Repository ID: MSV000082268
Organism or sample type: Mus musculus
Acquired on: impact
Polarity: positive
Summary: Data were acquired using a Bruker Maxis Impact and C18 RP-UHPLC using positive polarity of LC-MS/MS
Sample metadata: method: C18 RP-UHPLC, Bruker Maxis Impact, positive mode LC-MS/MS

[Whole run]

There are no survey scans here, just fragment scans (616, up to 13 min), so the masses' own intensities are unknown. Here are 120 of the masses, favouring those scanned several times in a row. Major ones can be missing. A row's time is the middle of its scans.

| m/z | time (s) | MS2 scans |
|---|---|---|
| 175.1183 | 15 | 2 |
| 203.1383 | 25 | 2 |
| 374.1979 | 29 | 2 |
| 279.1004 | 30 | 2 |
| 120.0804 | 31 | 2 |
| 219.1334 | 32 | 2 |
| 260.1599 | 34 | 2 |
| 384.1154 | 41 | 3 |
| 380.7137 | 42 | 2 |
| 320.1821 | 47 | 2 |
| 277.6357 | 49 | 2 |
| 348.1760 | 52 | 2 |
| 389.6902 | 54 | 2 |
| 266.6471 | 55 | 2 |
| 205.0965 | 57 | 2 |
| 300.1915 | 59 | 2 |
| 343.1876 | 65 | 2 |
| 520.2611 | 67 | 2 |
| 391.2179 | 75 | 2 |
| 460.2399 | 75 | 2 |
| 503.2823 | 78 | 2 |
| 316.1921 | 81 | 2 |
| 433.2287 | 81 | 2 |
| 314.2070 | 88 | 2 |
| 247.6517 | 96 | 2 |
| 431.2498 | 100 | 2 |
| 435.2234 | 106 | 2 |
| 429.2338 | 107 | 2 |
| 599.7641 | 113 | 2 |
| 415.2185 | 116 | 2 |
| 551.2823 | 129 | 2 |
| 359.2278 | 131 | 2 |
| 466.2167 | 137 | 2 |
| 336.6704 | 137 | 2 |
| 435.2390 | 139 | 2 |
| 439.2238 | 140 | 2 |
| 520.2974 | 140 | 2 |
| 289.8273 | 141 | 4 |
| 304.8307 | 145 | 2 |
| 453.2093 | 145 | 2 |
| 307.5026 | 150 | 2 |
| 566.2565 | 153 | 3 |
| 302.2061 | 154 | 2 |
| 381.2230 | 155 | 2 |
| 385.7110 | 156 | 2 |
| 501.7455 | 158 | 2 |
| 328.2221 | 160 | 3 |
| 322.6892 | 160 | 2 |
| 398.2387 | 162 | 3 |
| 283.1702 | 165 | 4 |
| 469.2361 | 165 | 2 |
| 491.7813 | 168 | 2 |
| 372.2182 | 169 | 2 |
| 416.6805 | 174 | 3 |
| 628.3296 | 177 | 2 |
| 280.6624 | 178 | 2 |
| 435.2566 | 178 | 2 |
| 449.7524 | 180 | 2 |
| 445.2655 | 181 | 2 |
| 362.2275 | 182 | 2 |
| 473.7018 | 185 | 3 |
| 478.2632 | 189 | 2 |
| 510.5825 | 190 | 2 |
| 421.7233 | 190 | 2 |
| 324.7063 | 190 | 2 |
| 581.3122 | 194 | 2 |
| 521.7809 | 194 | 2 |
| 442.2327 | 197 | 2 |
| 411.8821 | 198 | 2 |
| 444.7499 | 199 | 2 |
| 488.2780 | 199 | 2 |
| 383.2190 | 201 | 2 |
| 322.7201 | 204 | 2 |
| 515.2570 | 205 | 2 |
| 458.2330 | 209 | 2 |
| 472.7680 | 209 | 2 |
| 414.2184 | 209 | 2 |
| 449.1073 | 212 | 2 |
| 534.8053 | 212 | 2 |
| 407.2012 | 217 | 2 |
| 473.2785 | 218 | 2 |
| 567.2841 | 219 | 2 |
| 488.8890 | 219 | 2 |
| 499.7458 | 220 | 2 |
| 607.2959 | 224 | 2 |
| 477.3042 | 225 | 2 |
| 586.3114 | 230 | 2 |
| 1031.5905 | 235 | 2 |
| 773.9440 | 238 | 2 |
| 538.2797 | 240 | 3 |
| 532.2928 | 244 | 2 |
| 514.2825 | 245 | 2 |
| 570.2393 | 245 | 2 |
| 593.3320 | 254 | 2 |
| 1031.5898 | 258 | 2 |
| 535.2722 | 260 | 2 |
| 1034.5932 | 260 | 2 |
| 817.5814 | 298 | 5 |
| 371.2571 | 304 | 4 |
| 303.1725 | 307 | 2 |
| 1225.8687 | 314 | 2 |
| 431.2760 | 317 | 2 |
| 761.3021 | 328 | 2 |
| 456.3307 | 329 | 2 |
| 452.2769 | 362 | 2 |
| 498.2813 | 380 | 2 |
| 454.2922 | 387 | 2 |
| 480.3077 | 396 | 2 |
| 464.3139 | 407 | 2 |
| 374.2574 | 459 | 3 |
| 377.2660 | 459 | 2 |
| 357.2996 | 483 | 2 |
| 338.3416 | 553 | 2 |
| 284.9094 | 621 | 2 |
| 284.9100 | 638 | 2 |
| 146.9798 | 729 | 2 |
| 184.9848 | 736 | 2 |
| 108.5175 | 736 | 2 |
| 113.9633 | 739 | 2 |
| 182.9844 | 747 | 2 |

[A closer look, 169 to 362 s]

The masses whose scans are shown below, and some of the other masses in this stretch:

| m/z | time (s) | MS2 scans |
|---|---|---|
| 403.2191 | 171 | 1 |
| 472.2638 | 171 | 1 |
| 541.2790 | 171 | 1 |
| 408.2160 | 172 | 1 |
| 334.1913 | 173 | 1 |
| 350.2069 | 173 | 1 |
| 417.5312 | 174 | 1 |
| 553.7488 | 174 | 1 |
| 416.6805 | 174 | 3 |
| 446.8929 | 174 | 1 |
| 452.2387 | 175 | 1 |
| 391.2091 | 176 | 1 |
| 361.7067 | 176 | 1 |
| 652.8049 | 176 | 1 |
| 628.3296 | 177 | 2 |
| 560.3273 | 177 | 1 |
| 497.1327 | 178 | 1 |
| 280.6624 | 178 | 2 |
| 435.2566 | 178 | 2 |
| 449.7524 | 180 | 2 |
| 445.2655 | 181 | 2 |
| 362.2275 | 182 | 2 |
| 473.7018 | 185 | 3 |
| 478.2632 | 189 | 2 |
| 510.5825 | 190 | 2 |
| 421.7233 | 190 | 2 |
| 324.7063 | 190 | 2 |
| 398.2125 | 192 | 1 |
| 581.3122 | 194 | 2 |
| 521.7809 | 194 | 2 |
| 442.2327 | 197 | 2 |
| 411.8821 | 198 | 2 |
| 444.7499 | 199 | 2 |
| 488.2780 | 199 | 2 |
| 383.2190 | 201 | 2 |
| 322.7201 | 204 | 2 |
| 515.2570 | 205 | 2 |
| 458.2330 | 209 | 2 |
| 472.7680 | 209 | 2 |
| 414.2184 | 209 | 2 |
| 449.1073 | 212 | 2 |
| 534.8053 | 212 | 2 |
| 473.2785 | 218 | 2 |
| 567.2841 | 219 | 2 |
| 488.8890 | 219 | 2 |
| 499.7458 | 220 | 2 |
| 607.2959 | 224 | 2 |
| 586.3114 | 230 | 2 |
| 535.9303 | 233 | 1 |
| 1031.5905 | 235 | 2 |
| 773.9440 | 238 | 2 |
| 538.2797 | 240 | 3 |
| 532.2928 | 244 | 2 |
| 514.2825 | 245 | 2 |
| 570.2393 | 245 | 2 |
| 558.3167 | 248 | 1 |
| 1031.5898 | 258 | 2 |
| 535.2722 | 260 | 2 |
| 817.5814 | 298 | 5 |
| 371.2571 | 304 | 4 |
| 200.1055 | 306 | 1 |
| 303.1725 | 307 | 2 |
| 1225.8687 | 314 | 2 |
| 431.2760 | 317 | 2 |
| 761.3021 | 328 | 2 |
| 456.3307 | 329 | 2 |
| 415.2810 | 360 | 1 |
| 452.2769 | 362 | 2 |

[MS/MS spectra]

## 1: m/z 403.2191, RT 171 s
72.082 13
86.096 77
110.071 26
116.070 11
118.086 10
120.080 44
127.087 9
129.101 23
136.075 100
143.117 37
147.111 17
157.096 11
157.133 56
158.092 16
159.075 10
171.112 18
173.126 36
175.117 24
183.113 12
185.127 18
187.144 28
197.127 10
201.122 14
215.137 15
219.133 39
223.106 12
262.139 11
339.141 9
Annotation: Low-mass fragments fit 159.075 C6H11N2O3+, 157.133 C8H17N2O+, 118.086 C5H12NO2+, 116.070 C5H10NO2+, 86.096 C5H12N+.

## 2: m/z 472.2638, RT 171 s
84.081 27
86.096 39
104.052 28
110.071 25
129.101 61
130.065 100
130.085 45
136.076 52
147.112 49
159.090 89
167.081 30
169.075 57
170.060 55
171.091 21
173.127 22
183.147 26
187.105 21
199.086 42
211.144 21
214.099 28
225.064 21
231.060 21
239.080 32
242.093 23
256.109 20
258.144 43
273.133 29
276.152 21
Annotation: Candidate ion formulas, none certain: C22H38N3O8+ 0.20. Low-mass fragments fit 171.091 C11H11N2+, 159.090 C10H11N2+, 130.065 C9H8N+, 86.096 C5H12N+, 84.081 C5H10N+.

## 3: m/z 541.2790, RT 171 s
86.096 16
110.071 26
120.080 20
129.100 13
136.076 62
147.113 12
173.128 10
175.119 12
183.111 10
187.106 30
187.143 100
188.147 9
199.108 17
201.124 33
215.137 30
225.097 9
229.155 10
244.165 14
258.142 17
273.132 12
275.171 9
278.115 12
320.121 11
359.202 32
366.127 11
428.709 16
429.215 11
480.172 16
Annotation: Ion formula probably C24H41N6O6S+. This ion alone may not settle the call. Confidence 0.62.

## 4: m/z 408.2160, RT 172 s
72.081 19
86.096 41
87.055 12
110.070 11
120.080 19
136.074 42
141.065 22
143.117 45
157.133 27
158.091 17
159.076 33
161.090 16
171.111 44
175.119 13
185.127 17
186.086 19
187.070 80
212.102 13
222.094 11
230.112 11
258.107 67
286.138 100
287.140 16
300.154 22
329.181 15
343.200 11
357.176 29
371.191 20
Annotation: Low-mass fragments fit 159.076 C6H11N2O3+, 158.091 C6H12N3O2+, 141.065 C6H9N2O2+, 86.096 C5H12N+, 72.081 C4H10N+.

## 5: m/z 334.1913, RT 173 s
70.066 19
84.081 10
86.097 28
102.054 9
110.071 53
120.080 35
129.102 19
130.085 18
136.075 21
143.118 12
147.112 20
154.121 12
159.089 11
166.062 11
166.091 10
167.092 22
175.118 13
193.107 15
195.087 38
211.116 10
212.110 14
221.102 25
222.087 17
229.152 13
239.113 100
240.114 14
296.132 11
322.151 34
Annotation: Low-mass fragments fit 143.118 C7H15N2O+, 136.075 C8H10NO+, 110.071 C5H8N3+, 86.097 C5H12N+, 70.066 C4H8N+.

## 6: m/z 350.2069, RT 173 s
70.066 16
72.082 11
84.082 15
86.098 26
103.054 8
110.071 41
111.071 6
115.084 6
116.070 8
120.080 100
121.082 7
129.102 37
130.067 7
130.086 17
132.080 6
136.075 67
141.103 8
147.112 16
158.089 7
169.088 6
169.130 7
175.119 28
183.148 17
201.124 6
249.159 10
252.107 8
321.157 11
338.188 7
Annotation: Ion C18H28N3O4+, likely [M+H]+ of C18H27N3O4; structure open. Confidence 0.88.

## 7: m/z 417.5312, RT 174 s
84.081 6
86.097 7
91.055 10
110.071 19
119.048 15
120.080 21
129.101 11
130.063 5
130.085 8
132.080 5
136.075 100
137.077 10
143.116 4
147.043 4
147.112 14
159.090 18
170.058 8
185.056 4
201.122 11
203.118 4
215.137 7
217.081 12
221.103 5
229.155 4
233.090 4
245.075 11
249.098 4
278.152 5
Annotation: Low-mass fragments fit 159.090 C10H11N2+, 91.055 C7H7+, 86.097 C5H12N+, 84.081 C5H10N+.

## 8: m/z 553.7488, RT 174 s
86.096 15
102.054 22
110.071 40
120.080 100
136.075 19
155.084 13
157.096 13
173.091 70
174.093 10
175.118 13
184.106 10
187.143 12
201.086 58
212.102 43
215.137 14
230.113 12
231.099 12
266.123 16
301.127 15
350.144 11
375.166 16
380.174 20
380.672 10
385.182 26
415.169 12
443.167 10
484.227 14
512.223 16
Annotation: Low-mass fragments fit 173.091 C7H13N2O3+, 155.084 C12H11+, 136.075 C8H10NO+, 102.054 C4H8NO2+, 86.096 C5H12N+.

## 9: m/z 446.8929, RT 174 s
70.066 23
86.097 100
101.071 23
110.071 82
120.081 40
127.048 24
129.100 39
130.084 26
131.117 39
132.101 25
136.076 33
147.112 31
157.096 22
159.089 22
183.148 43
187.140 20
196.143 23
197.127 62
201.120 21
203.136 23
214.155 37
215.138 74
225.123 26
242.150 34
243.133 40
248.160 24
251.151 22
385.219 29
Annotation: Low-mass fragments fit 136.076 C8H10NO+, 101.071 C4H9N2O+, 86.097 C5H12N+.

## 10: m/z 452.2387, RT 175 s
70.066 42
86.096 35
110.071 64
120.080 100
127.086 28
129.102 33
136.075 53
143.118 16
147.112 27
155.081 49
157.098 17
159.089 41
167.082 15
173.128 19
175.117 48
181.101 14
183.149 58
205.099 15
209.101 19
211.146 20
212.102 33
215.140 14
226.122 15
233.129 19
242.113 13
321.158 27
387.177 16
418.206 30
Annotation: Low-mass fragments fit 143.118 C7H15N2O+, 127.086 C6H11N2O+, 86.096 C5H12N+.

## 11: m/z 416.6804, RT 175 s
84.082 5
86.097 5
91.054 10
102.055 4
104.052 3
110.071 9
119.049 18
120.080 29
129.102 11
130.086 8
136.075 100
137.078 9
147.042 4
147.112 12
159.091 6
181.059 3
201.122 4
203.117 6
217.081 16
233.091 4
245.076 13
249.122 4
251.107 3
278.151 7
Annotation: Low-mass fragments fit 159.091 C10H11N2+, 130.086 C6H12NO2+, 110.071 C5H8N3+, 91.054 C7H7+.

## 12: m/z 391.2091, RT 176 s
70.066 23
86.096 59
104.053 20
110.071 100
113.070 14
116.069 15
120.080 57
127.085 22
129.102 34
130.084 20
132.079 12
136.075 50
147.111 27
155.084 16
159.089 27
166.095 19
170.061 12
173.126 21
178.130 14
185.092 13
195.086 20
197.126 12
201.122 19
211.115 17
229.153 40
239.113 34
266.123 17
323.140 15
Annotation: Low-mass fragments fit 155.084 C12H11+, 116.069 C5H10NO2+, 113.070 C5H9N2O+, 110.071 C5H8N3+, 86.096 C5H12N+.

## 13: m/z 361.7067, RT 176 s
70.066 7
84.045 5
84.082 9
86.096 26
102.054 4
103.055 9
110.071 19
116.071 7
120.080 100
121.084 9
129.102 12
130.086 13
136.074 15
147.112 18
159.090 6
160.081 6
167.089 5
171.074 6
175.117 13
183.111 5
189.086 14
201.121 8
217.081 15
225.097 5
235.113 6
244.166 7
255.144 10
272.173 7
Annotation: Low-mass fragments fit 159.090 C10H11N2+, 130.086 C6H12NO2+, 116.071 C5H10NO2+, 110.071 C5H8N3+, 86.096 C5H12N+.

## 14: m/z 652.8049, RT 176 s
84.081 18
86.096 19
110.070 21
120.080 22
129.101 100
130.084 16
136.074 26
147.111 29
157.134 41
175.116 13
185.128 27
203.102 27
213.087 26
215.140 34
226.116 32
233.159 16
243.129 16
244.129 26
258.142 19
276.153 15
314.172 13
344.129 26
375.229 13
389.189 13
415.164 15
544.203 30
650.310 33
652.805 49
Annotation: Low-mass fragments fit 157.134 C8H17N2O+, 110.070 C5H8N3+, 86.096 C5H12N+, 84.081 C5H10N+.

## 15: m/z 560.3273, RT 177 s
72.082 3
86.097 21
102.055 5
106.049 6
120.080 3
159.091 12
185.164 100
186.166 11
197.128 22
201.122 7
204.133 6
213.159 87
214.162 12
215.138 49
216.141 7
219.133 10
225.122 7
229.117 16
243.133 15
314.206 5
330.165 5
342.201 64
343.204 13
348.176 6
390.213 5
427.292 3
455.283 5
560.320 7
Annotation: Tentatively CCC(C)C(NC(=O)C(NC(=O)C(CC(C)C)NC(=O)C(N)CCC(=O)O)C(C)C)C(=O)NC(CO)C(=O)O or a related isomer (C25H45N5O9, [M+H]+). Confidence 0.52.

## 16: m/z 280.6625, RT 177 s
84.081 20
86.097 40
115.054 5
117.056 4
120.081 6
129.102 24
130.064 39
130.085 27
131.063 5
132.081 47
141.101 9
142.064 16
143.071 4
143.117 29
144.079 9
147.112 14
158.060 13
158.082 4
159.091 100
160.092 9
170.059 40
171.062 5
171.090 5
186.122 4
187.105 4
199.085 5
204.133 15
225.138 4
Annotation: Unknown.

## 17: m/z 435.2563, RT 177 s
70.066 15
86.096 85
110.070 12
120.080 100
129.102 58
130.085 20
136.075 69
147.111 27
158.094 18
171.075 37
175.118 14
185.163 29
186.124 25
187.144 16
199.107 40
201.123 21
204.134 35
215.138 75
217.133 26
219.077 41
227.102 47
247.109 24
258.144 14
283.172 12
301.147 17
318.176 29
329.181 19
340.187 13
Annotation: Low-mass fragments fit 171.075 C7H11N2O3+, 110.070 C5H8N3+, 86.096 C5H12N+.

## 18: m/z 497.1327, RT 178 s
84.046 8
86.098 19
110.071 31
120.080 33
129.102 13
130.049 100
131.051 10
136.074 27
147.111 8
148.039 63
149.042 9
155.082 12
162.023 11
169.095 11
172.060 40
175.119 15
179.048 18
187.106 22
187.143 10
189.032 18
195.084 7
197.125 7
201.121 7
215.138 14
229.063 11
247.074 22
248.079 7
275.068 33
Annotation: Ion formula probably C20H25N4O9S+. Confidence 0.65.

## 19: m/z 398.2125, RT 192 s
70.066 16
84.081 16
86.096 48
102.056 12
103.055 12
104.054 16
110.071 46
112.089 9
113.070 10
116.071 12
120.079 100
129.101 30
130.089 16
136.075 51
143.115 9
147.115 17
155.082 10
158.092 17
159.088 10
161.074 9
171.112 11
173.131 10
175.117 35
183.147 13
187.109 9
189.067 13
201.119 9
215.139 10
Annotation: Low-mass fragments fit 173.131 C13H17+, 116.071 C5H10NO2+, 113.070 C5H9N2O+, 110.071 C5H8N3+, 86.096 C5H12N+.

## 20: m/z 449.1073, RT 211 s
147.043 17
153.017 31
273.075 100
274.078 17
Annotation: Level 3: related to the [M+H]+ ion of apigenin-7-O-glucuronide, O=C(O)C1OC(Oc2cc(O)c3c(=O)cc(-c4ccc(O)cc4)oc3c2)C(O)C(O)C1O, with +H2 (+2.0157 Da). Formula C21H20O11, [M+H]+. Treat the relationship as a lead only.

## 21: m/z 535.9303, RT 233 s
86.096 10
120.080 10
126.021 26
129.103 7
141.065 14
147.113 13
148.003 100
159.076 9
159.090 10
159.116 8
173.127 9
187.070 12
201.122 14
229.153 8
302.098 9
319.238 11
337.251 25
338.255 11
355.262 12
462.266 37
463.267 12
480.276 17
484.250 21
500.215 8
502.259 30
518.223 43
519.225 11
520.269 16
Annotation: Low-mass fragments fit 159.116 C12H15+, 141.065 C6H9N2O2+, 86.096 C5H12N+.

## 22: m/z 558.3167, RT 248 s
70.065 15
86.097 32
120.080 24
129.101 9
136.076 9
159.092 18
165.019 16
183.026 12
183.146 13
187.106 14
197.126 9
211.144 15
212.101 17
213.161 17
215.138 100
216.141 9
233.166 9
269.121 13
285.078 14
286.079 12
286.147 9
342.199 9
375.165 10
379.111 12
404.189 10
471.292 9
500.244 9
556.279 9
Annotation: Low-mass fragments fit 86.097 C5H12N+, 70.065 C4H8N+.

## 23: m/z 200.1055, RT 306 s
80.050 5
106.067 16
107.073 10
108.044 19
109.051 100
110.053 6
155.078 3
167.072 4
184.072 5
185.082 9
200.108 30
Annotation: Assigned ions: 108.044 C6H6NO+, 80.050 C5H6N+. Ion C13H14NO+, likely [M+H]+ of C13H13NO; structure open. Confidence 1.00. Likely class: Benzene and substituted derivatives.

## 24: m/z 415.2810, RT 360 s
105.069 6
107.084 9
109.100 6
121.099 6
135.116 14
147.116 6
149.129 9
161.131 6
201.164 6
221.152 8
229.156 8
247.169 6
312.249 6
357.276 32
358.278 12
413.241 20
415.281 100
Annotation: Ion C24H40NaO4+, likely [M+Na]+ of C24H40O4; structure open. Confidence 0.95.
Possible structures for C24H40O4 [M+Na]+ (probability):
Deoxycholic acid, CC(CCC(=O)O)C1CCC2C3CCC4CC(O)CCC4(C)C3CC(O)C12C, p=23%
11beta,12beta-Dihydroxy-5beta-cholan-24-oic Acid, CC(CCC(=O)O)C1CCC2C3CCC4CCCCC4(C)C3C(O)C(O)C12C, p=11%
1beta,3alpha-Dihydroxy-5beta-cholan-24-oic Acid, CC(CCC(=O)O)C1CCC2C3CCC4CC(O)CC(O)C4(C)C3CCC12C, p=10%
CC(CCC(=O)O)C1CCC2C3CCC4CC(O)CCC4(C)C3C(O)CC12C, p=8%
Isodeoxycholic acid, CC(CCC(=O)O)C1CCC2C3C(O)CC4CCCCC4(C)C3CC(O)C12C, p=6%
other, p=42%

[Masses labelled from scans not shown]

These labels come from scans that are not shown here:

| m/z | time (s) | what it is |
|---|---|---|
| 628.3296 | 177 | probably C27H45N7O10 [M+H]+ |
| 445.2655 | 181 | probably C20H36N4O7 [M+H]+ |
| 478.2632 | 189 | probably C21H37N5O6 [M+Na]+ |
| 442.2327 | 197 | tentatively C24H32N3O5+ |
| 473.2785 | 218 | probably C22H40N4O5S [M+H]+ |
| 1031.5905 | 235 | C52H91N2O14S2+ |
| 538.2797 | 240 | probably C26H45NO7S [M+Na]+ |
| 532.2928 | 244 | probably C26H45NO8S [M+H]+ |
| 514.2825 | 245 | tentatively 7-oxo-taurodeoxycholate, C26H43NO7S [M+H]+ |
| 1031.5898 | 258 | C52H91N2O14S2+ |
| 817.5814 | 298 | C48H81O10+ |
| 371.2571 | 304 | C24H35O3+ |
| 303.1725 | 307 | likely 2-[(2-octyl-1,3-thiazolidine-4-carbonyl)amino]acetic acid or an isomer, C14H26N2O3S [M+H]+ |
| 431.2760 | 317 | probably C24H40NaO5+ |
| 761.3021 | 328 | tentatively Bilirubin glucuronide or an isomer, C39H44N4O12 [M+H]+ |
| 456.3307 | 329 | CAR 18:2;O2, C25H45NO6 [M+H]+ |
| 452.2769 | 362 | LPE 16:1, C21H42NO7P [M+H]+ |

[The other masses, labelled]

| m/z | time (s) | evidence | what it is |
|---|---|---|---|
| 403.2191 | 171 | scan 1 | no label |
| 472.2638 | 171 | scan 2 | no label |
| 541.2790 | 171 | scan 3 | tentatively C24H41N6O6S+ |
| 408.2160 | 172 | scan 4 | no label |
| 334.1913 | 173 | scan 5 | no label |
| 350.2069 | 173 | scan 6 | probably C18H27N3O4 [M+H]+ |
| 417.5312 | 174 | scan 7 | no label |
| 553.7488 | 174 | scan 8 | no label |
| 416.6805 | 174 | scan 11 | no label |
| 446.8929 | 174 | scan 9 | no label |
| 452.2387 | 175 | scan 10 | no label |
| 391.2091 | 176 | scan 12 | no label |
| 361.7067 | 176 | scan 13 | no label |
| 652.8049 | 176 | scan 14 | no label |
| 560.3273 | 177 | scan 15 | tentatively CCC(C)C(NC(=O)C(NC(=O)C(CC(C)C)NC(=O)C(N)CCC(=O)O)C(C)C)C(=O)NC(CO)C(=O)O or an isomer, C25H45N5O9 [M+H]+ |
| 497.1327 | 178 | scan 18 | tentatively C20H25N4O9S+ |
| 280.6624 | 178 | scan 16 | no label |
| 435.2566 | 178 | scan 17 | no label |
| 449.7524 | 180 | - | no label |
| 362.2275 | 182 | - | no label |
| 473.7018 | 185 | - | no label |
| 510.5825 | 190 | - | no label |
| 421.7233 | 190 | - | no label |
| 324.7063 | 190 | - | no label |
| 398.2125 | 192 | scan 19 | no label |
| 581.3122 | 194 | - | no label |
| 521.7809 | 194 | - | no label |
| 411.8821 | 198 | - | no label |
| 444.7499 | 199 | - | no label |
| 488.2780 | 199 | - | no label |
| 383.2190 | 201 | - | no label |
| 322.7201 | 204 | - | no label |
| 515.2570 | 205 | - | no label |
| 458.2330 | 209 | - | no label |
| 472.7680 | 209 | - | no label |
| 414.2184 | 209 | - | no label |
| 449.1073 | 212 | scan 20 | probably C21H20O11 [M+H]+ |
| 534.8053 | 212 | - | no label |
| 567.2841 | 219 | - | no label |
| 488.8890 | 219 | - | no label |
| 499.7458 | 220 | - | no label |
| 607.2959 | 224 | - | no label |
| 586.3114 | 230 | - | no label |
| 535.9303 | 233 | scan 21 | no label |
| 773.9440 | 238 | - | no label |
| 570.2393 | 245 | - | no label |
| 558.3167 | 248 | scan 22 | no label |
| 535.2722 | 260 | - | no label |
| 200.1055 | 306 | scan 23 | probably C13H13NO [M+H]+ |
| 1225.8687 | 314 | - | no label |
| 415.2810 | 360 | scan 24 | probably C24H40O4 [M+Na]+ |